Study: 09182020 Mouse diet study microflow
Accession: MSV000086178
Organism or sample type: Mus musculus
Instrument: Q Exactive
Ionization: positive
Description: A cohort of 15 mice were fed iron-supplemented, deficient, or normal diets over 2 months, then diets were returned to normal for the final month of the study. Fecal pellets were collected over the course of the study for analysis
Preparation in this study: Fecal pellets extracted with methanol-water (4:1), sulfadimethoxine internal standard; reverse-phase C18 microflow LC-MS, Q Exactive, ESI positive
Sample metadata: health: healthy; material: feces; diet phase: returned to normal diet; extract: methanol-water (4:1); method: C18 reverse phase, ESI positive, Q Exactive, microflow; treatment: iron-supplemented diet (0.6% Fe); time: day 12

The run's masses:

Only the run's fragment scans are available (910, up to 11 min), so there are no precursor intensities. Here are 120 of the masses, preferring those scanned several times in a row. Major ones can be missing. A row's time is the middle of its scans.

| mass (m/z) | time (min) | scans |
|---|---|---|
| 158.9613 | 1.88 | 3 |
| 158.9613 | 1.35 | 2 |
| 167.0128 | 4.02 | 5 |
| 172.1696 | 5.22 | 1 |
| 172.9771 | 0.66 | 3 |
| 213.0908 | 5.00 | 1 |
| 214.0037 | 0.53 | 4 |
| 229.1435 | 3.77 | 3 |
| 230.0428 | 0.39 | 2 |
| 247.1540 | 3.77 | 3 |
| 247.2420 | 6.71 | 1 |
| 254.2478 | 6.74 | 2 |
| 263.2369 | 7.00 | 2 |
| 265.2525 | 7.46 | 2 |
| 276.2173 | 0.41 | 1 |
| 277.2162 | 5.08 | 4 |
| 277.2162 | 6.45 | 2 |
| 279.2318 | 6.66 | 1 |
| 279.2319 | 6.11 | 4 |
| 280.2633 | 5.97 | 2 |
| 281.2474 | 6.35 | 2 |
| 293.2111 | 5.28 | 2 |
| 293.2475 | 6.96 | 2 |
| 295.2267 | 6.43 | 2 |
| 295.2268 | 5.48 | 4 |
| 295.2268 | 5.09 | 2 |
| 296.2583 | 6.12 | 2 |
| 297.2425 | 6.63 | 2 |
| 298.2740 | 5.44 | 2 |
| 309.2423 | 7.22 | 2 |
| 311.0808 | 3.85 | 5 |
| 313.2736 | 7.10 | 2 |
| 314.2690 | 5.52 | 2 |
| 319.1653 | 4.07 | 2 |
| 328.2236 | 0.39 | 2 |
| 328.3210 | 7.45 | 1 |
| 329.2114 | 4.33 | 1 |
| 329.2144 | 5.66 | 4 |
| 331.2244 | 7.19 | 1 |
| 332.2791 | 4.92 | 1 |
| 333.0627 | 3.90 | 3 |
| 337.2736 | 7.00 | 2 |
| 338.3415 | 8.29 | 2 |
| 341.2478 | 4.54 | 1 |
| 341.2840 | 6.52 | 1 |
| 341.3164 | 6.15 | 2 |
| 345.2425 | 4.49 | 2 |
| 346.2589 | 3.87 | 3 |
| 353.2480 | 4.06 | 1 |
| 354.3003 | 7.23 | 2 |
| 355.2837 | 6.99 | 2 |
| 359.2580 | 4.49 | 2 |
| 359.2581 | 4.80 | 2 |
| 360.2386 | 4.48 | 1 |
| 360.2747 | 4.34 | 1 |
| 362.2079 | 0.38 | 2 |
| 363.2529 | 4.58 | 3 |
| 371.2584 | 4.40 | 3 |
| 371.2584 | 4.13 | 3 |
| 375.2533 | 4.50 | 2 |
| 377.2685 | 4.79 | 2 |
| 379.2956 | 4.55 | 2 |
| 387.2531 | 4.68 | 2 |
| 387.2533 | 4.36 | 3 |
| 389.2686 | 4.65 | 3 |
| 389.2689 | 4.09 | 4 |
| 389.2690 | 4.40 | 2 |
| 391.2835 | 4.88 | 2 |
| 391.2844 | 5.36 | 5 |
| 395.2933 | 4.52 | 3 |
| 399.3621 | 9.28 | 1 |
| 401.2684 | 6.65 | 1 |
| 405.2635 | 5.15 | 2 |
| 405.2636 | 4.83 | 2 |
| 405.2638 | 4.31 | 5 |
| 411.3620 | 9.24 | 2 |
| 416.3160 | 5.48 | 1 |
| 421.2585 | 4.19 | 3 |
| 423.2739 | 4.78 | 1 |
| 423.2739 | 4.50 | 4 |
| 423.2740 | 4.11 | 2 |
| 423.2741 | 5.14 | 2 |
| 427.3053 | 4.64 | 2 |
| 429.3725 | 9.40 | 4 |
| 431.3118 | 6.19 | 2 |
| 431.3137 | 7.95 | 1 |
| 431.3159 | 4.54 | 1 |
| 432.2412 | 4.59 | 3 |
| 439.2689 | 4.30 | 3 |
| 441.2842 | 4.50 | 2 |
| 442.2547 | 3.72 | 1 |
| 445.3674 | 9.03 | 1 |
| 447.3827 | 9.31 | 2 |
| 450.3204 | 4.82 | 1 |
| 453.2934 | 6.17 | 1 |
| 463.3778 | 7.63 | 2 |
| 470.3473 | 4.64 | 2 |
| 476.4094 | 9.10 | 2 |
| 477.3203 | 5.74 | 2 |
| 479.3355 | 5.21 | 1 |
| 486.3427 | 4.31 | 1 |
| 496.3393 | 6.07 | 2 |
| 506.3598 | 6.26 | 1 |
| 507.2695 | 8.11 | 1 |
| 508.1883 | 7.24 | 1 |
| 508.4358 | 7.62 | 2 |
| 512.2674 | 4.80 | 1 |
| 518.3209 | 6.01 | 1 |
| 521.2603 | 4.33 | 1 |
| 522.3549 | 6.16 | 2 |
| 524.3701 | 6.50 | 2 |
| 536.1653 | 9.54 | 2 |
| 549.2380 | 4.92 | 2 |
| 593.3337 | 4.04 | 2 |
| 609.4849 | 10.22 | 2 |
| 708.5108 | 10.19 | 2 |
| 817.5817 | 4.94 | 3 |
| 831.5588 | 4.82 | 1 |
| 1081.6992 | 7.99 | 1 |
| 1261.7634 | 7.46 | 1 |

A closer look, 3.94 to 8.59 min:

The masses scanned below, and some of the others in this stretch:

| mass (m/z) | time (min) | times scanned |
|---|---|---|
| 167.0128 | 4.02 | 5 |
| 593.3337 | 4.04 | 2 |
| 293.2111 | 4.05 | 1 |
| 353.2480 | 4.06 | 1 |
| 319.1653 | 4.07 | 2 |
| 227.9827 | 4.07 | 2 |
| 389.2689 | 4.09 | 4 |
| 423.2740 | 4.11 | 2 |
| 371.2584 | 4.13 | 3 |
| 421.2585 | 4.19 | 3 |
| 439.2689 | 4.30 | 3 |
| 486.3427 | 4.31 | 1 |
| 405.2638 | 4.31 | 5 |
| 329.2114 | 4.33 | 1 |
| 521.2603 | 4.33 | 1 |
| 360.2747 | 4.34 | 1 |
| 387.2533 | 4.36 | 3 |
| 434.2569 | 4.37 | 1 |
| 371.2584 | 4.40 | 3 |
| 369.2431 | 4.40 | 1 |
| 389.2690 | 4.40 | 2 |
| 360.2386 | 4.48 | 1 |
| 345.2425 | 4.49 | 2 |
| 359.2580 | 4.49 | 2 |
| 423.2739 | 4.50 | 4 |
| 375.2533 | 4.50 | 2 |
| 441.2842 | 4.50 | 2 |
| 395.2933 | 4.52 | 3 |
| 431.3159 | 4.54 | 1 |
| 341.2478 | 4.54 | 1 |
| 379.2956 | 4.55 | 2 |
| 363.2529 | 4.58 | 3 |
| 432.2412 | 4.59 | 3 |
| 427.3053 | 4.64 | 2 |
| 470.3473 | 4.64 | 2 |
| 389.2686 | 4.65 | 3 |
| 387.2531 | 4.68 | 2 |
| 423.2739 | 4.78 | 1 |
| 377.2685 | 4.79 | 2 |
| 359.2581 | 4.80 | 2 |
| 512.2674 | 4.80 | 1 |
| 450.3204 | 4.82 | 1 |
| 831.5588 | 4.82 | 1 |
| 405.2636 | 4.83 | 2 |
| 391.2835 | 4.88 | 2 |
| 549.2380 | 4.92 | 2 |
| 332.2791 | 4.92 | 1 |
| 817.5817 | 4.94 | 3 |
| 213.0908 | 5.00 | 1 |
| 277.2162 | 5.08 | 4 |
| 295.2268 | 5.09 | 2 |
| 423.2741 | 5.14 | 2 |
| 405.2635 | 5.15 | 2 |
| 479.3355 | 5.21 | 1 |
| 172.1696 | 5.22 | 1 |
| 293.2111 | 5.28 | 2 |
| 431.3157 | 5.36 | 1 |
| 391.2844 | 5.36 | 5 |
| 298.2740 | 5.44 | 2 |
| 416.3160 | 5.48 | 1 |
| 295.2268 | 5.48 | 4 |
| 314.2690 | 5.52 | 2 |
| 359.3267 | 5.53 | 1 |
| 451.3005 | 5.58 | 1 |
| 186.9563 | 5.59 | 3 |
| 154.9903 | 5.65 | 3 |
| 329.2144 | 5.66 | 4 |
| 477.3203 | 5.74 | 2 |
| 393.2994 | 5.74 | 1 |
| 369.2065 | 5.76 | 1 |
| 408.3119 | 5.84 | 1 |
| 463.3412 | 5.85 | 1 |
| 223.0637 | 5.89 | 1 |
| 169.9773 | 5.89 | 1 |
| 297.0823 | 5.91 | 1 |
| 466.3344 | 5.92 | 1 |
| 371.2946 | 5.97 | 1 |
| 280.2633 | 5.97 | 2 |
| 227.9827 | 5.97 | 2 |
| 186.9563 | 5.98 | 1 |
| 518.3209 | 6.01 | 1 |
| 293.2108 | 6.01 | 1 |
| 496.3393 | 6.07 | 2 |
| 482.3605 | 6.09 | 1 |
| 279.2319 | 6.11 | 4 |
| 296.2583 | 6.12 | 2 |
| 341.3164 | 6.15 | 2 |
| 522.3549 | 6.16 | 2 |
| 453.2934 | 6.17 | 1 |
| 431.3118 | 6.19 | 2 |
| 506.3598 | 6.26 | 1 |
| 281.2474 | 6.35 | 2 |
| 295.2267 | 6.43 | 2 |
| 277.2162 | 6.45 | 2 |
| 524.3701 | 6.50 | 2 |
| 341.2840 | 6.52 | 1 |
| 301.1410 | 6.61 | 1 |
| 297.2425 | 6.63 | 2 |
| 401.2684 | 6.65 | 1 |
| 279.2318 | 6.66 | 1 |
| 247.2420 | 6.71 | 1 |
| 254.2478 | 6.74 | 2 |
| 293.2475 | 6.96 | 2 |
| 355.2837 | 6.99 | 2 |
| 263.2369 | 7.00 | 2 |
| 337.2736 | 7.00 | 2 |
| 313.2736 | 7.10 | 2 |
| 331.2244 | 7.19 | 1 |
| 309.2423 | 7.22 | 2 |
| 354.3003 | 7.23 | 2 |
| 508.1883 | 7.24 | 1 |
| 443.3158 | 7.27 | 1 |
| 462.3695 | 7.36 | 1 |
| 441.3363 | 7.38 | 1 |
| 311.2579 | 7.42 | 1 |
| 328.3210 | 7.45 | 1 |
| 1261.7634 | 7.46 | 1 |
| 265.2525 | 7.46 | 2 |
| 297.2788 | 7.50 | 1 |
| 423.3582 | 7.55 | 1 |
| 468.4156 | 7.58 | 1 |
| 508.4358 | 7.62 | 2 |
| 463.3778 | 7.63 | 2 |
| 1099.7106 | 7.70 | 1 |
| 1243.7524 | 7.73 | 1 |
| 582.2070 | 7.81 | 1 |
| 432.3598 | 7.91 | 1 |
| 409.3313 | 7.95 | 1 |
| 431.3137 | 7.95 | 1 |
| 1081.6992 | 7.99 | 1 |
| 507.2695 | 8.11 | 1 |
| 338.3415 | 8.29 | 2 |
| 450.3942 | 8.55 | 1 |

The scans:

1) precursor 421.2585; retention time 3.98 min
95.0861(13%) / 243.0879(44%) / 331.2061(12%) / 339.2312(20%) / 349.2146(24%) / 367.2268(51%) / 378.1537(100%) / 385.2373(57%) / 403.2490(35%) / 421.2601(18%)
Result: Ion formula C24H37O6+; adduct and structure open. (p = 0.99). Class: Steroids and steroid derivatives.
Peaks:
- 421.2601 = C24H37O6+ (precursor)
- 403.2490 = C24H35O5+ loss of H2O
- 385.2373 = C24H33O4+ loss of 2 H2O
- 367.2268 = C24H31O3+ loss of 3 H2O
- 331.2061 = C24H27O+
- 243.0879 = C11H15O6+ loss of C13H22
- 95.0861 = C7H11+

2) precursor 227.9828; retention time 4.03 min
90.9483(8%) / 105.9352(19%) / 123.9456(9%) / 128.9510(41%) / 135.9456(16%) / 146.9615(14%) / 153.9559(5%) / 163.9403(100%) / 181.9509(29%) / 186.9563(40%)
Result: Reads as inorganic or metal-containing ion. (p = 0.80)

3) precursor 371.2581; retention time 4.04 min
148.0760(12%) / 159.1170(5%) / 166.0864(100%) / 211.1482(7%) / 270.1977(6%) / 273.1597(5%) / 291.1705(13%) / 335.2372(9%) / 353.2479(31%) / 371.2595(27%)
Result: Likely formula C24H38O5 ([M+H-2H2O]+, ion C24H35O3+). Much of the strong signal is not assigned to this ion.

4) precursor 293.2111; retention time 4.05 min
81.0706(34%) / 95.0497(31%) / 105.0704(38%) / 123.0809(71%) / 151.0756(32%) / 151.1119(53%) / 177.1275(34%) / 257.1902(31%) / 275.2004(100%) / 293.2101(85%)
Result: [M+H]+ of C18H28O3. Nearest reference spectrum 8-[3-oxo-2-[(E)-pent-2-enyl]cyclopenten-1-yl]octanoic acid, C1(CCCCCCCC(=O)O)=C(CC=CCC)C(=O)CC1; the fit is partial, so an isomer is as likely.
Peaks:
- 293.2101 = C18H29O3+ (precursor)
- 275.2004 = C18H27O2+ loss of H2O
- 257.1902 = C18H25O+ loss of 2 H2O
- 177.1275 = C12H17O+ loss of C6H12O2
- 123.0809 = C8H11O+ loss of C10H18O2
- 105.0704 = C8H9+ loss of C10H20O3
- 95.0497 = C6H7O+ loss of C12H22O2
- 81.0706 = C6H9+

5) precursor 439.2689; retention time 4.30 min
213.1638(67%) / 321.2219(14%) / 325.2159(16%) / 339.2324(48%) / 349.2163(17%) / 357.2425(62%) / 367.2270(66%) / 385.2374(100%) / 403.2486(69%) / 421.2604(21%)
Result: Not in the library, but it fragments like 3a-7,12-diketo-cholanic-acid (CC(CCC(=O)O)C1CCC2C3C(=O)CC4CC(O)CCC4(C)C3CC(=O)C12C) offset by +34.0055 = +H2O2. Formula C24H38O7, [M+H]+. The link is tentative.
Peaks:
- 421.2604 = C24H37O6+ loss of H2O
- 403.2486 = C24H35O5+ loss of 2 H2O
- 385.2374 = C24H33O4+ loss of 3 H2O
- 367.2270 = C24H31O3+
- 357.2425 = C23H33O3+
- 339.2324 = C23H31O2+

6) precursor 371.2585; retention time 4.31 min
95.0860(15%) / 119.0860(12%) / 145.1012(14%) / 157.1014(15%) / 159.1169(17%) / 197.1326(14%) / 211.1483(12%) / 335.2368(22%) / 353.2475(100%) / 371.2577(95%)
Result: Ion formula C24H35O3+; adduct and structure open. (p = 1.00). Class: Steroids and steroid derivatives.
Peaks:
- 371.2577 = C24H35O3+ (precursor)
- 353.2475 = C24H33O2+ loss of H2O
- 211.1483 = C16H19+ loss of C8H16O3
- 197.1326 = C15H17+ loss of C9H18O3
- 159.1169 = C12H15+
- 157.1014 = C12H13+
- 145.1012 = C11H13+
- 119.0860 = C9H11+
- 95.0860 = C7H11+

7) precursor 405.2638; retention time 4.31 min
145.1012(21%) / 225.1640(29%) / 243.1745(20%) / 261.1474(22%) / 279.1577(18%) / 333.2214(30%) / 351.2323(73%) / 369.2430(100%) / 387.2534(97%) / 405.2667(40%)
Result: Ion formula C24H37O5+; adduct and structure open. (p = 1.00). Class: Steroids and steroid derivatives.
Peaks:
- 405.2667 = C24H37O5+ (precursor)
- 387.2534 = C24H35O4+ loss of H2O
- 369.2430 = C24H33O3+ loss of 2 H2O
- 351.2323 = C24H31O2+ loss of 3 H2O
- 333.2214 = C24H29O+
- 243.1745 = C17H23O+ loss of C7H14O4
- 225.1640 = C17H21+ loss of C7H16O5
- 145.1012 = C11H13+

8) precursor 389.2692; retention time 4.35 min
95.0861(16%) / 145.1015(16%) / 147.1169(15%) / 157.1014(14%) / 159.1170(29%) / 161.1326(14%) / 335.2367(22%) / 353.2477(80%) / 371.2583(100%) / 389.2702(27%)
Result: Ion formula C24H37O4+; adduct and structure open. (p = 1.00). Class: Steroids and steroid derivatives.
Peaks:
- 389.2702 = C24H37O4+ (precursor)
- 371.2583 = C24H35O3+ loss of H2O
- 353.2477 = C24H33O2+ loss of 2 H2O
- 161.1326 = C12H17+
- 159.1170 = C12H15+
- 157.1014 = C12H13+
- 147.1169 = C11H15+
- 145.1015 = C11H13+
- 95.0861 = C7H11+

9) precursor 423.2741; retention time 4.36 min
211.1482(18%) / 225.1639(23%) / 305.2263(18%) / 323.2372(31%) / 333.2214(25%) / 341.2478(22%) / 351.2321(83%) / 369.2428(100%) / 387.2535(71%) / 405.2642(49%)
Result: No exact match. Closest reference: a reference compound, CCC(CO)OC(=O)CCC(C)C1CCC2C3C(=O)CC4CC(O)CCC4(C)C3CC(=O)C12C ([M+H]+ 477.3211), shifted by -54.0470 (-C4H6). So [M+H]+ of C24H38O6. Treat the relationship as a lead only.
Peaks:
- 405.2642 = C24H37O5+ loss of H2O
- 387.2535 = C24H35O4+ loss of 2 H2O
- 369.2428 = C24H33O3+ loss of 3 H2O
- 351.2321 = C24H31O2+
- 341.2478 = C23H33O2+
- 333.2214 = C24H29O+
- 323.2372 = C23H31O+
- 305.2263 = C23H29+
- 211.1482 = C16H19+

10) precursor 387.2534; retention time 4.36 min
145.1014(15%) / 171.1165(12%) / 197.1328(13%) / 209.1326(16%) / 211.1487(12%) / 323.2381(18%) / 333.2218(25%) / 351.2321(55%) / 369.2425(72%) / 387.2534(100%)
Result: Ion formula C24H35O4+; adduct and structure open. (p = 1.00). Class: Steroids and steroid derivatives.
Peaks:
- 387.2534 = C24H35O4+ (precursor)
- 369.2425 = C24H33O3+ loss of H2O
- 351.2321 = C24H31O2+ loss of 2 H2O
- 333.2218 = C24H29O+ loss of 3 H2O
- 323.2381 = C23H31O+ loss of CH2O2 + H2O
- 211.1487 = C16H19+ loss of C8H16O4
- 209.1326 = C16H17+ loss of C8H18O4
- 197.1328 = C15H17+ loss of C9H18O4
- 171.1165 = C13H15+
- 145.1014 = C11H13+

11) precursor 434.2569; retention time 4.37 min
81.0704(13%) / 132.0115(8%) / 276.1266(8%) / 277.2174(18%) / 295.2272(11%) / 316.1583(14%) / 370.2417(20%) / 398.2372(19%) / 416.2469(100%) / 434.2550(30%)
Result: Likely formula C21H39NO6S ([M+H]+, ion C21H40NO6S+). (p = 0.89).
Peaks:
- 434.2550 = C21H40NO6S+ (precursor)
- 416.2469 = C21H38NO5S+ loss of H2O
- 398.2372 = C21H36NO4S+ loss of 2 H2O
- 370.2417 = C20H36NO3S+ loss of CH2O2 + H2O
- 316.1583 = C15H26NO4S+ loss of C6H14O2
- 295.2272 = C18H31O3+ loss of C3H9NO3S
- 277.2174 = C18H29O2+
- 276.1266 = C12H22NO4S+ loss of C9H18O2
- 132.0115 = C4H6NO2S+
- 81.0704 = C6H9+

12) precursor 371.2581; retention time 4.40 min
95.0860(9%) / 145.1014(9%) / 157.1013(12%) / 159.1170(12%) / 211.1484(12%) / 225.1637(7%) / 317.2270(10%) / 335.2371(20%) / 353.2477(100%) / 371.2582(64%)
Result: Ion formula C24H35O3+; adduct and structure open. (p = 1.00). Class: Steroids and steroid derivatives.
Peaks:
- 371.2582 = C24H35O3+ (precursor)
- 353.2477 = C24H33O2+ loss of H2O
- 335.2371 = C24H31O+ loss of 2 H2O
- 317.2270 = C24H29+ loss of 3 H2O
- 225.1637 = C17H21+ loss of C7H14O3
- 211.1484 = C16H19+ loss of C8H16O3
- 159.1170 = C12H15+
- 157.1013 = C12H13+
- 145.1014 = C11H13+
- 95.0860 = C7H11+

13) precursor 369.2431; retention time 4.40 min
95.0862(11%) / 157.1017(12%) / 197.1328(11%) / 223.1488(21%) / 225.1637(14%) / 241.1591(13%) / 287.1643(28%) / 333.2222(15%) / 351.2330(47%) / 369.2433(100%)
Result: Tentative composition C24H33O3+. (p = 0.65).
Peaks:
- 369.2433 = C24H33O3+ (precursor)
- 351.2330 = C24H31O2+ loss of H2O
- 333.2222 = C24H29O+ loss of 2 H2O
- 287.1643 = C18H23O3+ loss of C6H10
- 241.1591 = C17H21O+ loss of C7H12O2
- 225.1637 = C17H21+ loss of C7H12O3
- 223.1488 = C17H19+ loss of C7H14O3
- 197.1328 = C15H17+ loss of C9H16O3
- 157.1017 = C12H13+
- 95.0862 = C7H11+

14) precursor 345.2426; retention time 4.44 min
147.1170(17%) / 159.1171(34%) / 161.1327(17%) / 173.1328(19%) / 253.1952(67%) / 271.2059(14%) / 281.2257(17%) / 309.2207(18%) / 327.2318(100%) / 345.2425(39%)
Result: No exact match. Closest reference: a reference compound, CC1(C(=O)O)CCCC2(C)C1CCC13CC(CCC21)C1(CO)OC31 ([M+H-H2O]+ 317.2111), shifted by +28.0313 (+C2H4). That gives C22H33O3+. Treat the relationship as a lead only.
Peaks:
- 345.2425 = C22H33O3+ (precursor)
- 327.2318 = C22H31O2+ loss of H2O
- 271.2059 = C19H27O+ loss of C3H6O2
- 253.1952 = C19H25+ loss of C3H8O3
- 173.1328 = C13H17+ loss of C9H16O3
- 161.1327 = C12H17+ loss of C10H16O3
- 159.1171 = C12H15+ loss of C10H18O3
- 147.1170 = C11H15+ loss of C11H18O3

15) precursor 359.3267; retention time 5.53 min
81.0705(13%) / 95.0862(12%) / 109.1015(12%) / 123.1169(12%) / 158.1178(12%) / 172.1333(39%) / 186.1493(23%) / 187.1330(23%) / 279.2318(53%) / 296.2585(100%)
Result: Tentative composition C20H43N2O3+. This spectrum alone may not be enough to confirm it. (p = 0.52).
Peaks:
- 296.2585 = C18H34NO2+
- 187.1330 = C10H19O3+ loss of C10H24N2
- 186.1493 = C10H20NO2+ loss of C10H23NO
- 172.1333 = C9H18NO2+ loss of C11H25NO
- 158.1178 = C8H16NO2+
- 123.1169 = C9H15+
- 109.1015 = C8H13+
- 95.0862 = C7H11+
- 81.0705 = C6H9+

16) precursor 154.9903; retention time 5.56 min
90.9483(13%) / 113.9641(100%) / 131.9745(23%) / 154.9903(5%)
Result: Reads as inorganic or metal-containing ion. (p = 0.80)

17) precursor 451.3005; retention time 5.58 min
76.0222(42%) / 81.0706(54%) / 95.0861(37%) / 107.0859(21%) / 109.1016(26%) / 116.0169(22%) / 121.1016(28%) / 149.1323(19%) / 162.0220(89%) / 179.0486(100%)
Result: Likely formula C25H42N2O3S ([M+H]+, ion C25H43N2O3S+). (p = 0.77).
Structure candidates for C25H42N2O3S [M+H]+, most likely first:
- S-[(2E,6E,10E)-geranylgeranyl]-cysteinylglycine, CC(C)=CCCC(C)=CCCC(C)=CCCC(C)=CCSCC(N)C(=O)NCC(=O)O, p=0.47
- not listed, p=0.53
Peaks:
- 179.0486 = C5H11N2O3S+
- 162.0220 = C5H8NO3S+
- 149.1323 = C11H17+
- 116.0169 = C4H6NOS+
- 109.1016 = C8H13+
- 107.0859 = C8H11+
- 95.0861 = C7H11+
- 81.0706 = C6H9+
- 76.0222 = C2H6NS+

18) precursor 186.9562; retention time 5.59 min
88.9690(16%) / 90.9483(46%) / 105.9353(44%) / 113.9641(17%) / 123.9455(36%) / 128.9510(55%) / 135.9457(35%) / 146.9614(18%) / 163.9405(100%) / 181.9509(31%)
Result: Reads as inorganic or metal-containing ion. (p = 0.80)

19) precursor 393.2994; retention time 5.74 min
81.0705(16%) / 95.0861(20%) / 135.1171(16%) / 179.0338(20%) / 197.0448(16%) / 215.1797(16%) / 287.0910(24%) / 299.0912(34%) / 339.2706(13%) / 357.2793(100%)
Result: [M+H]+ of C24H40O4; probably Deoxycholic acid, CC(CCC(=O)O)C1CCC2C3CCC4CC(O)CCC4(C)C3CC(O)C12C or a near isomer. (p = 0.84). Class: Steroids and steroid derivatives.
Structure candidates for C24H40O4 [M+H]+, most likely first:
- Deoxycholic acid, CC(CCC(=O)O)C1CCC2C3CCC4CC(O)CCC4(C)C3CC(O)C12C, p=0.31
- Hyodeoxycholic acid, CC(CCC(=O)O)C1CCC2C3CC(O)C4CC(O)CCC4(C)C3CCC12C, p=0.14
- 11beta,12beta-Dihydroxy-5beta-cholan-24-oic Acid, CC(CCC(=O)O)C1CCC2C3CCC4CCCCC4(C)C3C(O)C(O)C12C, p=0.07
- CC(CCC(=O)O)C1CCC2C1C(C)CC1C2C(O)CC2CC(O)CCC21C, p=0.06
- CC(CCC(=O)O)C1CCC2C3CCC4CC(O)CCC4(C)C3C(O)CC12C, p=0.06
- not listed, p=0.36
Peaks:
- 357.2793 = C24H37O2+ loss of 2 H2O
- 215.1797 = C16H23+ loss of C8H18O4
- 95.0861 = C7H11+
- 81.0705 = C6H9+

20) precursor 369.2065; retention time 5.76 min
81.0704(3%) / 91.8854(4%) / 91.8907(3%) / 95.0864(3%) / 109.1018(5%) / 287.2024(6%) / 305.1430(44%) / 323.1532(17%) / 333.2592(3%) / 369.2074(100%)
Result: Fragments with one fitting formula: 109.1018 C8H13+, 81.0704 C6H9+.

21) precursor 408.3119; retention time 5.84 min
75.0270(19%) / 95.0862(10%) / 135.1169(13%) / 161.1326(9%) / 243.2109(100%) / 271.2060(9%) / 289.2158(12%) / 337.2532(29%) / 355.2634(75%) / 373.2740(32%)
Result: Ion formula C24H42NO4+; adduct and structure open. (p = 0.96). Class: Steroids and steroid derivatives. A better scan would help confirm this.
Peaks:
- 373.2740 = C24H37O3+ loss of H2O + NH3
- 355.2634 = C24H35O2+ loss of 2 H2O + NH3
- 337.2532 = C24H33O+
- 243.2109 = C18H27+ loss of C6H15NO4
- 161.1326 = C12H17+
- 95.0862 = C7H11+

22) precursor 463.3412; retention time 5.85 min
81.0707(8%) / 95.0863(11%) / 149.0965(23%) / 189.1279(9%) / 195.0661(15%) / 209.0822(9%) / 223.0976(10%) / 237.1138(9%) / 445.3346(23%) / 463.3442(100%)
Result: Tentative composition C28H47O5+. (p = 0.77).
Peaks:
- 463.3442 = C28H47O5+ (precursor)
- 237.1138 = C13H17O4+
- 223.0976 = C12H15O4+
- 209.0822 = C11H13O4+
- 195.0661 = C10H11O4+
- 189.1279 = C13H17O+
- 149.0965 = C10H13O+
- 95.0863 = C7H11+
- 81.0707 = C6H9+

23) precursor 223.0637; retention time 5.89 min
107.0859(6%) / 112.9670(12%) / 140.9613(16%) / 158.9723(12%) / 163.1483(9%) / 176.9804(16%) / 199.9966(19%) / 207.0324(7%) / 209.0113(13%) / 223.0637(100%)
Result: Fragments with one fitting formula: 107.0859 C8H11+.

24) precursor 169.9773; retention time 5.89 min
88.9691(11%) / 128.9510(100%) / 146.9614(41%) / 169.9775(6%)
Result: Reads as inorganic or metal-containing ion. (p = 0.80)

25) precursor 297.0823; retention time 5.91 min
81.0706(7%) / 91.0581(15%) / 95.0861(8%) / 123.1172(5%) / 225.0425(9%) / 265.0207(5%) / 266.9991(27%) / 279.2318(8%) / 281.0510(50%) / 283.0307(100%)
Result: Probably not a sample metabolite as such: iron adduct ion, FeC10H25O4S+. (p = 0.68)

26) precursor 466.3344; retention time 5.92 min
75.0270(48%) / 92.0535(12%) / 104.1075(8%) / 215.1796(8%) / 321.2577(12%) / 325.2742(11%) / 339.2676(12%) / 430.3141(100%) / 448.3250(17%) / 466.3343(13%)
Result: Tentatively CSCCNC(=O)CCC(C)C1CCC2C3CCC4CC(O)CCC4(C)C3CC(O)C12C or a related isomer (C27H47NO3S, [M+H]+). (p = 0.52). Class: Steroids and steroid derivatives.
Structure candidates for C27H47NO3S [M+H]+, most likely first:
- CSCCNC(=O)CCC(C)C1CCC2C3CCC4CC(O)CCC4(C)C3CC(O)C12C, p=0.43
- CSCCNC(=O)CCC(C)C1CCC2C3C(O)CC4CC(O)CCC4(C)C3CCC12C, p=0.19
- not listed, p=0.38
Peaks:
- 466.3343 = C27H48NO3S+ (precursor)
- 448.3250 = C27H46NO2S+ loss of H2O
- 430.3141 = C27H44NOS+ loss of 2 H2O
- 325.2742 = C20H37O3+ loss of C7H11NS
- 321.2577 = C24H33+
- 215.1796 = C16H23+
- 104.1075 = C5H14NO+
- 92.0535 = C3H10NS+
- 75.0270 = C3H7S+

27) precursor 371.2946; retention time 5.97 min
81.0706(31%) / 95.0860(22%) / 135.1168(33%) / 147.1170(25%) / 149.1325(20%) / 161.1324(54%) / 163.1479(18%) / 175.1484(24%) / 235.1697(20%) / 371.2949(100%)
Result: [M+H-2H2O]+ of C25H42O4; probably Methyl Deoxycholate, COC(=O)CCC(C)C1CCC2C3CCC4CC(O)CCC4(C)C3CC(O)C12C or a near isomer. (p = 0.84). Class: Steroids and steroid derivatives.
Structure candidates, most likely first:
- Methyl Deoxycholate, COC(=O)CCC(C)C1CCC2C3CCC4CC(O)CCC4(C)C3CC(O)C12C as [M+H-2H2O]+, p=0.48
- COC(=O)CCC(C)C1CCC2C3C(O)CC4CC(O)CCC4(C)C3CCC12C as [M+H-2H2O]+, p=0.06
- COC(=O)CCC(C)C1CCC2C3CCC4C=CCCC4(C)C3CC(O)C12C as [M+H-H2O]+, p=0.05
- COC(=O)CCC(C)C1CCC2C3CCC4CC(O)CCC4(C)C3C(O)CC12C as [M+H-2H2O]+, p=0.05
- CC(CCC(=O)O)C1(C)CCC2C3C(O)CC4CC(O)CCC4(C)C3CCC21C as [M+H-2H2O]+, p=0.03
- not listed, p=0.33
Peaks:
- 371.2949 = C25H39O2+ (precursor)
- 235.1697 = C15H23O2+ loss of C10H16
- 175.1484 = C13H19+ loss of C12H20O2
- 163.1479 = C12H19+
- 161.1324 = C12H17+
- 149.1325 = C11H17+
- 147.1170 = C11H15+
- 95.0860 = C7H11+
- 81.0706 = C6H9+

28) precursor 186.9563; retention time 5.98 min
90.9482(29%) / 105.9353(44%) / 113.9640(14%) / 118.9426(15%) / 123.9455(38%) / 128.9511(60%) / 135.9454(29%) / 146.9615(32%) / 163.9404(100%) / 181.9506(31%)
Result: Reads as inorganic or metal-containing ion. (p = 0.80)

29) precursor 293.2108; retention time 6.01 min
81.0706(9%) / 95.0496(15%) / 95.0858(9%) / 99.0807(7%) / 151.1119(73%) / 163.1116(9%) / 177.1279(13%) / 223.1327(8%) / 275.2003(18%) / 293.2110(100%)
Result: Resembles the [M+H-H2O]+ spectrum of FA 18:3;O (m/z 277.2162); the precursor differs by +O. Ion formula C18H29O3+. The link is tentative.
Peaks:
- 293.2110 = C18H29O3+ (precursor)
- 223.1327 = C13H19O3+ loss of C5H10
- 177.1279 = C12H17O+ loss of C6H12O2
- 163.1116 = C11H15O+ loss of C7H14O2
- 151.1119 = C10H15O+ loss of C8H14O2
- 99.0807 = C6H11O+ loss of C12H18O2
- 95.0858 = C7H11+ loss of C11H18O3
- 95.0496 = C6H7O+ loss of C12H22O2
- 81.0706 = C6H9+

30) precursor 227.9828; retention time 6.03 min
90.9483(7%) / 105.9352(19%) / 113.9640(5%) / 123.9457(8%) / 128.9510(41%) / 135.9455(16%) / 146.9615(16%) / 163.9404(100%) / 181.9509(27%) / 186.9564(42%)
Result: Reads as inorganic or metal-containing ion. (p = 0.80)

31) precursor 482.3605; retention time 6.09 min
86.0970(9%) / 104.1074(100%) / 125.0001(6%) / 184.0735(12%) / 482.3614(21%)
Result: Likely the lipid LPC O-16:0 (C24H52NO6P, [M+H]+). (p = 0.84).
Peaks:
- 482.3614 = C24H53NO6P+ (precursor)
- 184.0735 = C5H15NO4P+
- 125.0001 = C2H6O4P+
- 104.1074 = C5H14NO+
- 86.0970 = C5H12N+

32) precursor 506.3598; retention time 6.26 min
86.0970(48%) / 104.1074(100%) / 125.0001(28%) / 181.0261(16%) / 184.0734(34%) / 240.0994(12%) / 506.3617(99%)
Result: Likely formula C26H52NO6P ([M+H]+, ion C26H53NO6P+). (p = 0.92). Class: Glycerophospholipids.
Peaks:
- 506.3617 = C26H53NO6P+ (precursor)
- 240.0994 = C8H19NO5P+
- 184.0734 = C5H15NO4P+
- 181.0261 = C5H10O5P+
- 125.0001 = C2H6O4P+
- 104.1074 = C5H14NO+
- 86.0970 = C5H12N+

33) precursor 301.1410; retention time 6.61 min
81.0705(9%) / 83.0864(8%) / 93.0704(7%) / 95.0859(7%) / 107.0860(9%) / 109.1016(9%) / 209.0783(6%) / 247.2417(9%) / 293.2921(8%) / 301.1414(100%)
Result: Likely formula C16H22O4 ([M+Na]+, ion C16H22NaO4+). (p = 0.93).
Peaks:
- 301.1414 = C16H22NaO4+ (precursor)
- 209.0783 = C9H14NaO4+ loss of C7H8
- 109.1016 = C8H13+ loss of C8H9NaO4
- 107.0860 = C8H11+ loss of C8H11NaO4
- 95.0859 = C7H11+
- 93.0704 = C7H9+
- 83.0864 = C6H11+
- 81.0705 = C6H9+

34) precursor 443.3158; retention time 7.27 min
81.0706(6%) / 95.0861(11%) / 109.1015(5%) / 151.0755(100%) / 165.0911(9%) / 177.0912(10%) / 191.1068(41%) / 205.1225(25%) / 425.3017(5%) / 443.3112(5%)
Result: Tentatively CC(=CCCC1(C)CCc2c(C)c(O)cc(C)c2O1)CCC=C(C)CCCC(C)C(=O)O or a related isomer (C28H42O4, [M+H]+). (p = 0.51). Class: Prenol lipids.
Structure candidates for C28H42O4 [M+H]+, most likely first:
- CC(=CCCC1(C)CCc2c(C)c(O)cc(C)c2O1)CCC=C(C)CCCC(C)C(=O)O, p=0.08
- COc1cc(C)c2c(c1)CCC(C)(CCC=C(C)CCC=C(C)CCCC(C)C(=O)O)O2, p=0.08
- CC(=CCCC1(C)CCc2cc(O)c(C)c(C)c2O1)CCC=C(C)CCCC(C)C(=O)O (in silico), p=0.07
- COC(=O)C(C)CCCC(C)=CCCC(C)=CCCC1(C)CCc2cc(O)cc(C)c2O1, p=0.04
- not listed, p=0.73
Peaks:
- 205.1225 = C13H17O2+
- 191.1068 = C12H15O2+
- 177.0912 = C11H13O2+
- 165.0911 = C10H13O2+
- 151.0755 = C9H11O2+
- 109.1015 = C8H13+
- 95.0861 = C7H11+
- 81.0706 = C6H9+

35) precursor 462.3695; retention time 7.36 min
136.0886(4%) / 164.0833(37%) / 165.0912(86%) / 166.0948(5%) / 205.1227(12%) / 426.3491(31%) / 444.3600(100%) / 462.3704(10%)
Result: Losses from the precursor: H2O to 444.3600, 2 H2O to 426.3491. Ranked ion formulas (unconfirmed): C27H48N3O3+ 0.57; C25H53NO4P+ 0.11. If right, neutral C27H47N3O3, [M+H]+. Assuming C27H48N3O3+: assigned product ions: 444.3600 C27H46N3O2+, 426.3491 C27H44N3O+, 205.1227 C13H17O2+, 165.0912 C10H13O2+.

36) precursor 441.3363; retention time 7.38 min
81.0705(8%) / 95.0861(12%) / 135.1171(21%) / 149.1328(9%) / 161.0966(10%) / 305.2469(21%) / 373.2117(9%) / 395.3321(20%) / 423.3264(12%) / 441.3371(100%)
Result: Ion formula C29H45O3+; adduct and structure open. (p = 1.00). Class: Steroids and steroid derivatives.
Peaks:
- 441.3371 = C29H45O3+ (precursor)
- 423.3264 = C29H43O2+ loss of H2O
- 395.3321 = C28H43O+ loss of CH2O2
- 161.0966 = C11H13O+
- 149.1328 = C11H17+
- 95.0861 = C7H11+
- 81.0705 = C6H9+

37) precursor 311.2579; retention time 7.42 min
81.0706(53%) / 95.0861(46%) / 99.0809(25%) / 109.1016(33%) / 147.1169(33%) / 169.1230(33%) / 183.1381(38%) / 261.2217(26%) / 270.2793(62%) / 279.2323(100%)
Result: Tentatively the lipid FA 18:2;O methyl ester (C19H34O3, [M+H]+). (p = 0.51).
Peaks:
- 279.2323 = C18H31O2+ loss of CH4O
- 261.2217 = C18H29O+
- 183.1381 = C11H19O2+ loss of C8H16O
- 169.1230 = C10H17O2+ loss of C9H18O
- 147.1169 = C11H15+
- 109.1016 = C8H13+
- 99.0809 = C6H11O+
- 95.0861 = C7H11+
- 81.0706 = C6H9+

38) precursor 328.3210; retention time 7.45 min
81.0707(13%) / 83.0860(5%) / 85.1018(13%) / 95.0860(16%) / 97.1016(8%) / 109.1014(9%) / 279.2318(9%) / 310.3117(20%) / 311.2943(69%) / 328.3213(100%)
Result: Ion formula C20H42NO2+; adduct and structure open. (p = 1.00). Class: Organonitrogen compounds.
Peaks:
- 328.3213 = C20H42NO2+ (precursor)
- 310.3117 = C20H40NO+ loss of H2O
- 109.1014 = C8H13+
- 97.1016 = C7H13+
- 95.0860 = C7H11+
- 85.1018 = C6H13+
- 83.0860 = C6H11+
- 81.0707 = C6H9+

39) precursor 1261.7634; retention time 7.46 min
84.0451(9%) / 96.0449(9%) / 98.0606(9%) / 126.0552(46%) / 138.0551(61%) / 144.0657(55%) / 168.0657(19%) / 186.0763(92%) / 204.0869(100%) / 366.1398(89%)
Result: Fragments with one fitting formula: 168.0657 C8H10NO3+, 144.0657 C6H10NO3+, 138.0551 C7H8NO2+, 126.0552 C6H8NO2+, 98.0606 C5H8NO+, 96.0449 C5H6NO+, 84.0451 C4H6NO+.

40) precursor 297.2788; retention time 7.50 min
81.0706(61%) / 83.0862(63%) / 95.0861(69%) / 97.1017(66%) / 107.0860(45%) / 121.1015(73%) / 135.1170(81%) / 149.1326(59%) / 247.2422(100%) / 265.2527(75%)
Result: Likely formula C19H36O2 ([M+H]+, ion C19H37O2+). (p = 0.84). Class: Fatty Acyls.
Peaks:
- 265.2527 = C18H33O+ loss of CH4O
- 247.2422 = C18H31+
- 149.1326 = C11H17+
- 107.0860 = C8H11+
- 97.1017 = C7H13+
- 95.0861 = C7H11+
- 83.0862 = C6H11+
- 81.0706 = C6H9+

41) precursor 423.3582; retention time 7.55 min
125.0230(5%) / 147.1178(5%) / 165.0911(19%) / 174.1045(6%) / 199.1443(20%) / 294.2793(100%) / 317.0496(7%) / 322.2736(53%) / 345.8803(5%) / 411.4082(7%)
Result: Tentative composition C25H47N2O3+. (p = 0.77).
Peaks:
- 294.2793 = C19H36NO+ loss of C6H11NO2
- 199.1443 = C10H19N2O2+
- 165.0911 = C10H13O2+
- 147.1178 = C11H15+
- 125.0230 = C6H5O3+

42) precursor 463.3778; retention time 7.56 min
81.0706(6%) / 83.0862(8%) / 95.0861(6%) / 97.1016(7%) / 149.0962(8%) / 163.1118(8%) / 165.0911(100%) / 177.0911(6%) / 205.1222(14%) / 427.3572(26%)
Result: Tentatively Cc1c(C)c2c(c(C)c1O)CCC(C)(CCCC(C)CCCC(C)(O)CCCC(C)(C)O)O2 or a related isomer (C29H50O4, [M+H]+). (p = 0.51).
Structure candidates for C29H50O4 [M+H]+, most likely first:
- Cc1c(C)c2c(c(C)c1O)CCC(C)(CCCC(C)CCCC(C)(O)CCCC(C)(C)O)O2, p=0.15
- Cc1c(C)c2c(c(C)c1O)CCC(C)(CCCC(C)CC(O)CC(C)CCCC(C)(C)O)O2, p=0.05
- not listed, p=0.80
Peaks:
- 427.3572 = C29H47O2+ loss of 2 H2O
- 205.1222 = C13H17O2+
- 177.0911 = C11H13O2+
- 165.0911 = C10H13O2+
- 163.1118 = C11H15O+
- 149.0962 = C10H13O+
- 97.1016 = C7H13+
- 95.0861 = C7H11+
- 83.0862 = C6H11+
- 81.0706 = C6H9+

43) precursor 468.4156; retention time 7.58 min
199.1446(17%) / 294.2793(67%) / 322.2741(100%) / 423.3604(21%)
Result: Ranked ion formulas (unconfirmed): C27H54N3O3+ 0.78. If right, neutral C27H53N3O3, [M+H]+. Assuming C27H54N3O3+: assigned product ions: 423.3604 C25H47N2O3+, 322.2741 C20H36NO2+, 294.2793 C19H36NO+, 199.1446 C10H19N2O2+.

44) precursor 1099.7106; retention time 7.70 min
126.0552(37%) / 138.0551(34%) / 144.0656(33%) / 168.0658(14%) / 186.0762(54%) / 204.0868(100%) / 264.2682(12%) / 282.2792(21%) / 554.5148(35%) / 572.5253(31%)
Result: Tentative composition C54H103N2O20+. (p = 0.80).
Peaks:
- 282.2792 = C18H36NO+
- 204.0868 = C8H14NO5+
- 186.0762 = C8H12NO4+
- 168.0658 = C8H10NO3+
- 144.0656 = C6H10NO3+
- 138.0551 = C7H8NO2+
- 126.0552 = C6H8NO2+

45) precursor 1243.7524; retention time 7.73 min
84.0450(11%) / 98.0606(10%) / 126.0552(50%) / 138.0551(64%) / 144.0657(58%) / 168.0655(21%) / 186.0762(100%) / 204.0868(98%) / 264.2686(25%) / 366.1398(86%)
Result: Tentatively iGb4Cer t18:0/16:1, CCCCCCC=CCCCCCCCC(=O)NC(COC1OC(CO)C(OC2OC(CO)C(O)C(OC3OC(CO)C(O)C(OC4OC(CO)C(O)C(O)C4NC(C)=O)C3O)C2O)C(O)C1O)C(O)C(O)CCCCCCCCCCCCCC or a related isomer (C60H110N2O24, [M+H]+). (p = 0.52). Class: Sphingolipids.
Peaks:
- 366.1398 = C14H24NO10+
- 264.2686 = C18H34N+
- 204.0868 = C8H14NO5+
- 186.0762 = C8H12NO4+
- 168.0655 = C8H10NO3+
- 144.0657 = C6H10NO3+
- 138.0551 = C7H8NO2+
- 126.0552 = C6H8NO2+
- 98.0606 = C5H8NO+
- 84.0450 = C4H6NO+

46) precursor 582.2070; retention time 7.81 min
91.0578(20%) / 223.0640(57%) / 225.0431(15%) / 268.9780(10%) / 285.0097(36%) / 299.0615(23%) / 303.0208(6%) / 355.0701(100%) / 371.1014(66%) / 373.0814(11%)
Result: Reads as siloxane background ion. (p = 0.95)

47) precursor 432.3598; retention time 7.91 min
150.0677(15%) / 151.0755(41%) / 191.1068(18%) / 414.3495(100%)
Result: Losses from the precursor: H2O to 414.3495. Ranked ion formulas (unconfirmed): C24H51NO3P+ 0.20.

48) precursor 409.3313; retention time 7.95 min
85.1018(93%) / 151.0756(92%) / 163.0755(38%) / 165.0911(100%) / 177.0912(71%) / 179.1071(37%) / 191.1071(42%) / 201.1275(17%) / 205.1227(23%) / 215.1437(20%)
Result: Tentative composition C25H45O4+. This spectrum alone may not be enough to confirm it. (p = 0.64).
Peaks:
- 215.1437 = C15H19O+
- 205.1227 = C13H17O2+
- 201.1275 = C14H17O+
- 191.1071 = C12H15O2+
- 179.1071 = C11H15O2+
- 177.0912 = C11H13O2+
- 165.0911 = C10H13O2+
- 163.0755 = C10H11O2+
- 151.0756 = C9H11O2+
- 85.1018 = C6H13+

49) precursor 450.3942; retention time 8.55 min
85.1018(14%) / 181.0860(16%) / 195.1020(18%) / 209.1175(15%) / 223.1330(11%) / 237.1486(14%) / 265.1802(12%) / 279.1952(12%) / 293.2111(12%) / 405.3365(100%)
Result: Level 4: C28H51NO3 | [M+H]+.
Peaks:
- 405.3365 = C26H45O3+ loss of C2H7N
- 293.2111 = C18H29O3+ loss of C10H23N
- 265.1802 = C16H25O3+ loss of C12H27N
- 237.1486 = C14H21O3+
- 223.1330 = C13H19O3+
- 209.1175 = C12H17O3+
- 195.1020 = C11H15O3+
- 181.0860 = C10H13O3+
- 85.1018 = C6H13+

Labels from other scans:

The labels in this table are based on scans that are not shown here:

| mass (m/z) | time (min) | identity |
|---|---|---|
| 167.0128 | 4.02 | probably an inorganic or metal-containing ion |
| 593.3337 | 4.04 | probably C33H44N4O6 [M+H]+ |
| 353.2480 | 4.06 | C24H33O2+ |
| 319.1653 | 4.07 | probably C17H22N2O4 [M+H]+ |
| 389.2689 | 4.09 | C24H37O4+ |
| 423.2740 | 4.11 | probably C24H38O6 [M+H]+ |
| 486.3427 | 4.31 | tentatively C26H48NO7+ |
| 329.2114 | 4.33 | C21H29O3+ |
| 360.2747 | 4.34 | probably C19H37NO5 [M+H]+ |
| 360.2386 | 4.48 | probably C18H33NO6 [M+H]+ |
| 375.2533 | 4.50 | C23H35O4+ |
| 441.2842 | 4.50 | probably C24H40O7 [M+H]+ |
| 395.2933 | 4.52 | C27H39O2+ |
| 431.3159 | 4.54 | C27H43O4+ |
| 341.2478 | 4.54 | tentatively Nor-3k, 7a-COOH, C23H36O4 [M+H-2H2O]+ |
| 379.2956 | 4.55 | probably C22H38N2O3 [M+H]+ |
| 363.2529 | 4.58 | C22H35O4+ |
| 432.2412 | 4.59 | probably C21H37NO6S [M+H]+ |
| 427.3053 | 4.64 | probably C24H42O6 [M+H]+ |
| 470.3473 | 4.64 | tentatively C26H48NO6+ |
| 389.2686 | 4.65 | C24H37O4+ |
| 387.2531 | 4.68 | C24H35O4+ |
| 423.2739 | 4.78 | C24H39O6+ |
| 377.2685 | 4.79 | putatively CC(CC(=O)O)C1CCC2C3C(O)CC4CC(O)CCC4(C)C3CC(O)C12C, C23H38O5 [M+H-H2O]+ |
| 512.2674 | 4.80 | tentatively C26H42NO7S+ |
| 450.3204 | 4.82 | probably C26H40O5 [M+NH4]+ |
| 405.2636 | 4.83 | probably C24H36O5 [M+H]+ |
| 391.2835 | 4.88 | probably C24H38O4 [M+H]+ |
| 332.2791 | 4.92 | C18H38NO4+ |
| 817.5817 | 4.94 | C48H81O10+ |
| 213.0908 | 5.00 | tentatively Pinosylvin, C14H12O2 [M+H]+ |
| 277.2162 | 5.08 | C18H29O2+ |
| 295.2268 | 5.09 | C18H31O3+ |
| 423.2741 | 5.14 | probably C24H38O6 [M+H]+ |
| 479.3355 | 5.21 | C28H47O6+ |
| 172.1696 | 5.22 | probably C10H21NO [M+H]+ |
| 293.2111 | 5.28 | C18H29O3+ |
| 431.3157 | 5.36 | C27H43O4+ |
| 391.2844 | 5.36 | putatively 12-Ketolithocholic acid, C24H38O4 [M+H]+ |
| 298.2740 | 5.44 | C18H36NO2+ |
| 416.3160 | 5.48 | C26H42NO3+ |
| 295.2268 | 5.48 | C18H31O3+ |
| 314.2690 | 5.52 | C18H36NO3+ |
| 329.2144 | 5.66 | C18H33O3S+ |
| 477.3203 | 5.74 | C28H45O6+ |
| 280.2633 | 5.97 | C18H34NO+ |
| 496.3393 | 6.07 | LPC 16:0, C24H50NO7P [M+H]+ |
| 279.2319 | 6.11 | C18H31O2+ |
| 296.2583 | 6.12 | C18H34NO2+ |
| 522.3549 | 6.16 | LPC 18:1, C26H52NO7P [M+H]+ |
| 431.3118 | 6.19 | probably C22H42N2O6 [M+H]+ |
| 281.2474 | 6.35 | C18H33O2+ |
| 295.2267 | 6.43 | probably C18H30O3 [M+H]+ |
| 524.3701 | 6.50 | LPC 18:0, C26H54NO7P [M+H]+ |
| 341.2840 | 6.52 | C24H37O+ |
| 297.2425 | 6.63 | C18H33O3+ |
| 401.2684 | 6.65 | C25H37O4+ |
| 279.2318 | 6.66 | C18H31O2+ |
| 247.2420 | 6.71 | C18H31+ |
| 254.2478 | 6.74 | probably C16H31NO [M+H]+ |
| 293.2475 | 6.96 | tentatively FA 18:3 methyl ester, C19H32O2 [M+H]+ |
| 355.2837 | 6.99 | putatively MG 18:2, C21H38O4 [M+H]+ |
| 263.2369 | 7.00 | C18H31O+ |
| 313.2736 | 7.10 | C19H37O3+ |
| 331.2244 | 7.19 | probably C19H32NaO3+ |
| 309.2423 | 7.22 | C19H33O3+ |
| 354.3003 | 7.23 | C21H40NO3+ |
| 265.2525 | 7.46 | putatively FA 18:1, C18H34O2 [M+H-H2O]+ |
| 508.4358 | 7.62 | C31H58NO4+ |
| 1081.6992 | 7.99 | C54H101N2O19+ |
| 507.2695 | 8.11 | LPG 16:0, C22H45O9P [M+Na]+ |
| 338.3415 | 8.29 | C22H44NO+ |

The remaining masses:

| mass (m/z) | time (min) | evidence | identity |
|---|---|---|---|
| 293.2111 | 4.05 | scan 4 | tentatively 8-[3-oxo-2-[(E)-pent-2-enyl]cyclopenten-1-yl]octanoic acid or an isomer, C18H28O3 [M+H]+ |
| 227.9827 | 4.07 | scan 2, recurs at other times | probably an inorganic or metal-containing ion (perhaps background, or a peak's tail) |
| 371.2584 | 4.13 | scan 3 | probably C24H38O5 [M+H-2H2O]+ (the spectrum may be mixed) |
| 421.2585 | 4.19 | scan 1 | C24H37O6+ |
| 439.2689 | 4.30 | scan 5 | probably C24H38O7 [M+H]+ |
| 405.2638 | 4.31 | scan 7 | C24H37O5+ |
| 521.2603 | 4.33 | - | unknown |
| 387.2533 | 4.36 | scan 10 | C24H35O4+ |
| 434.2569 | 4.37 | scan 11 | probably C21H39NO6S [M+H]+ |
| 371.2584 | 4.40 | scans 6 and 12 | C24H35O3+ |
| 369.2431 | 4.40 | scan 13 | tentatively C24H33O3+ |
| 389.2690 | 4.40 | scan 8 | C24H37O4+ |
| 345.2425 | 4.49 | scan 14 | C22H33O3+ |
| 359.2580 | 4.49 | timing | probably [M+H-H2O]+ of the molecule that gives 341.2478 (tentatively Nor-3k, 7a-COOH) |
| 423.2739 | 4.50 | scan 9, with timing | probably [M+H-H2O]+ of the molecule that gives 441.2842 (C24H40O7) |
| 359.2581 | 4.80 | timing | probably [M+H-2H2O]+ of the molecule that gives 377.2685 (C23H38O5) |
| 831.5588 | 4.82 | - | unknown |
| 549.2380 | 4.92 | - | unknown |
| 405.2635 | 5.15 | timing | probably [M+H-H2O]+ of the molecule that gives 423.2741 (C24H38O6) |
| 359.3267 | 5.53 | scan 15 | tentatively C20H43N2O3+ |
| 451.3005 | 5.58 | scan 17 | probably C25H42N2O3S [M+H]+ |
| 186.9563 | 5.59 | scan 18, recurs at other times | probably an inorganic or metal-containing ion (perhaps background, or a peak's tail) |
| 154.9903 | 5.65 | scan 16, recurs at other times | probably an inorganic or metal-containing ion (perhaps background, or a peak's tail) |
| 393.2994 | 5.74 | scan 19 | likely Deoxycholic acid or an isomer, C24H40O4 [M+H]+ |
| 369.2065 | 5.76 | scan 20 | unknown |
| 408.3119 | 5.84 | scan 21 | probably C24H42NO4+ |
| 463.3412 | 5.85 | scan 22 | tentatively C28H47O5+ |
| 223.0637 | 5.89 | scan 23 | unknown |
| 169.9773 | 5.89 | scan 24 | probably an inorganic or metal-containing ion |
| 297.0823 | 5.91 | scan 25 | probably an iron adduct ion |
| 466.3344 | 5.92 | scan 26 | tentatively CSCCNC(=O)CCC(C)C1CCC2C3CCC4CC(O)CCC4(C)C3CC(O)C12C or an isomer, C27H47NO3S [M+H]+ |
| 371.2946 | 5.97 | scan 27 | likely Methyl Deoxycholate or an isomer, C25H42O4 [M+H-2H2O]+ |
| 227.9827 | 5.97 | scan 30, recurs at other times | probably an inorganic or metal-containing ion (perhaps background, or a peak's tail) |
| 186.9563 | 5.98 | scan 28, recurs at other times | probably an inorganic or metal-containing ion (perhaps background, or a peak's tail) |
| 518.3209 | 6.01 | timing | probably [M+Na]+ of the molecule that gives 496.3393 (LPC 16:0) |
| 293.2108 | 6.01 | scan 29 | C18H29O3+ |
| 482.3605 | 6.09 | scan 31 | likely LPC O-16:0, C24H52NO6P [M+H]+ |
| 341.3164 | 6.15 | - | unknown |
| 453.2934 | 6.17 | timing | probably [M+Na]+ of the molecule that gives 431.3118 (C22H42N2O6) |
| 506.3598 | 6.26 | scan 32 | probably C26H52NO6P [M+H]+ |
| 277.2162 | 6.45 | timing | probably [M+H-H2O]+ of the molecule that gives 295.2267 (C18H30O3) |
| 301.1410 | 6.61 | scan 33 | probably C16H22O4 [M+Na]+ |
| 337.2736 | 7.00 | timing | probably [M+H-H2O]+ of the molecule that gives 355.2837 (putatively MG 18:2) |
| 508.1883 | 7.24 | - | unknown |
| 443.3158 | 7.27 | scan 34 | tentatively CC(=CCCC1(C)CCc2c(C)c(O)cc(C)c2O1)CCC=C(C)CCCC(C)C(=O)O or an isomer, C28H42O4 [M+H]+ |
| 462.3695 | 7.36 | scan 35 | unknown |
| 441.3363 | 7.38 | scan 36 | C29H45O3+ |
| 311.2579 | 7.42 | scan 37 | tentatively FA 18:2;O methyl ester, C19H34O3 [M+H]+ |
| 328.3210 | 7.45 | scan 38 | C20H42NO2+ |
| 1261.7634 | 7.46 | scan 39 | unknown |
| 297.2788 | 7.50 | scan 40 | probably C19H36O2 [M+H]+ |
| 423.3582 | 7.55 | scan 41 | tentatively C25H47N2O3+ |
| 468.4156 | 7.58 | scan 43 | unknown |
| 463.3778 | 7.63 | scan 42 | tentatively Cc1c(C)c2c(c(C)c1O)CCC(C)(CCCC(C)CCCC(C)(O)CCCC(C)(C)O)O2 or an isomer, C29H50O4 [M+H]+ |
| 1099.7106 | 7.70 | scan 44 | tentatively C54H103N2O20+ |
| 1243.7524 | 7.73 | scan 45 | tentatively iGb4Cer t18:0/16:1 or an isomer, C60H110N2O24 [M+H]+ |
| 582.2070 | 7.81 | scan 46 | probably a siloxane background ion |
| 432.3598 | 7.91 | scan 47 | unknown |
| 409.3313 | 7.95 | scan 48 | tentatively C25H45O4+ |
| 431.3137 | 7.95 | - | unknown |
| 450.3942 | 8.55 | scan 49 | probably C28H51NO3 [M+H]+ |

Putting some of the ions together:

- At 4.50 min, 2 masses probably come from one molecule, C24H40O7: 441.2842 [M+H]+ and 423.2739 [M+H-H2O]+.
- At 4.54 min, 2 masses probably come from one molecule, tentatively Nor-3k, 7a-COOH (C23H36O4): 341.2478 [M+H-2H2O]+ and 359.2580 [M+H-H2O]+.
- At 4.79 min, 2 masses probably come from one molecule, putatively CC(CC(=O)O)C1CCC2C3C(O)CC4CC(O)CCC4(C)C3CC(O)C12C (C23H38O5): 377.2685 [M+H-H2O]+ and 359.2581 [M+H-2H2O]+.
- At 5.14 min, 2 masses probably come from one molecule, C24H38O6: 423.2741 [M+H]+ and 405.2635 [M+H-H2O]+.
- At 6.07 min, 2 masses probably come from one molecule, LPC 16:0 (C24H50NO7P): 496.3393 [M+H]+ and 518.3209 [M+Na]+.
- At 6.19 min, 2 masses probably come from one molecule, C22H42N2O6: 431.3118 [M+H]+ and 453.2934 [M+Na]+.
- At 6.43 min, 2 masses probably come from one molecule, C18H30O3: 295.2267 [M+H]+ and 277.2162 [M+H-H2O]+.
- At 6.99 min, 2 masses probably come from one molecule, putatively MG 18:2 (C21H38O4): 355.2837 [M+H]+ and 337.2736 [M+H-H2O]+.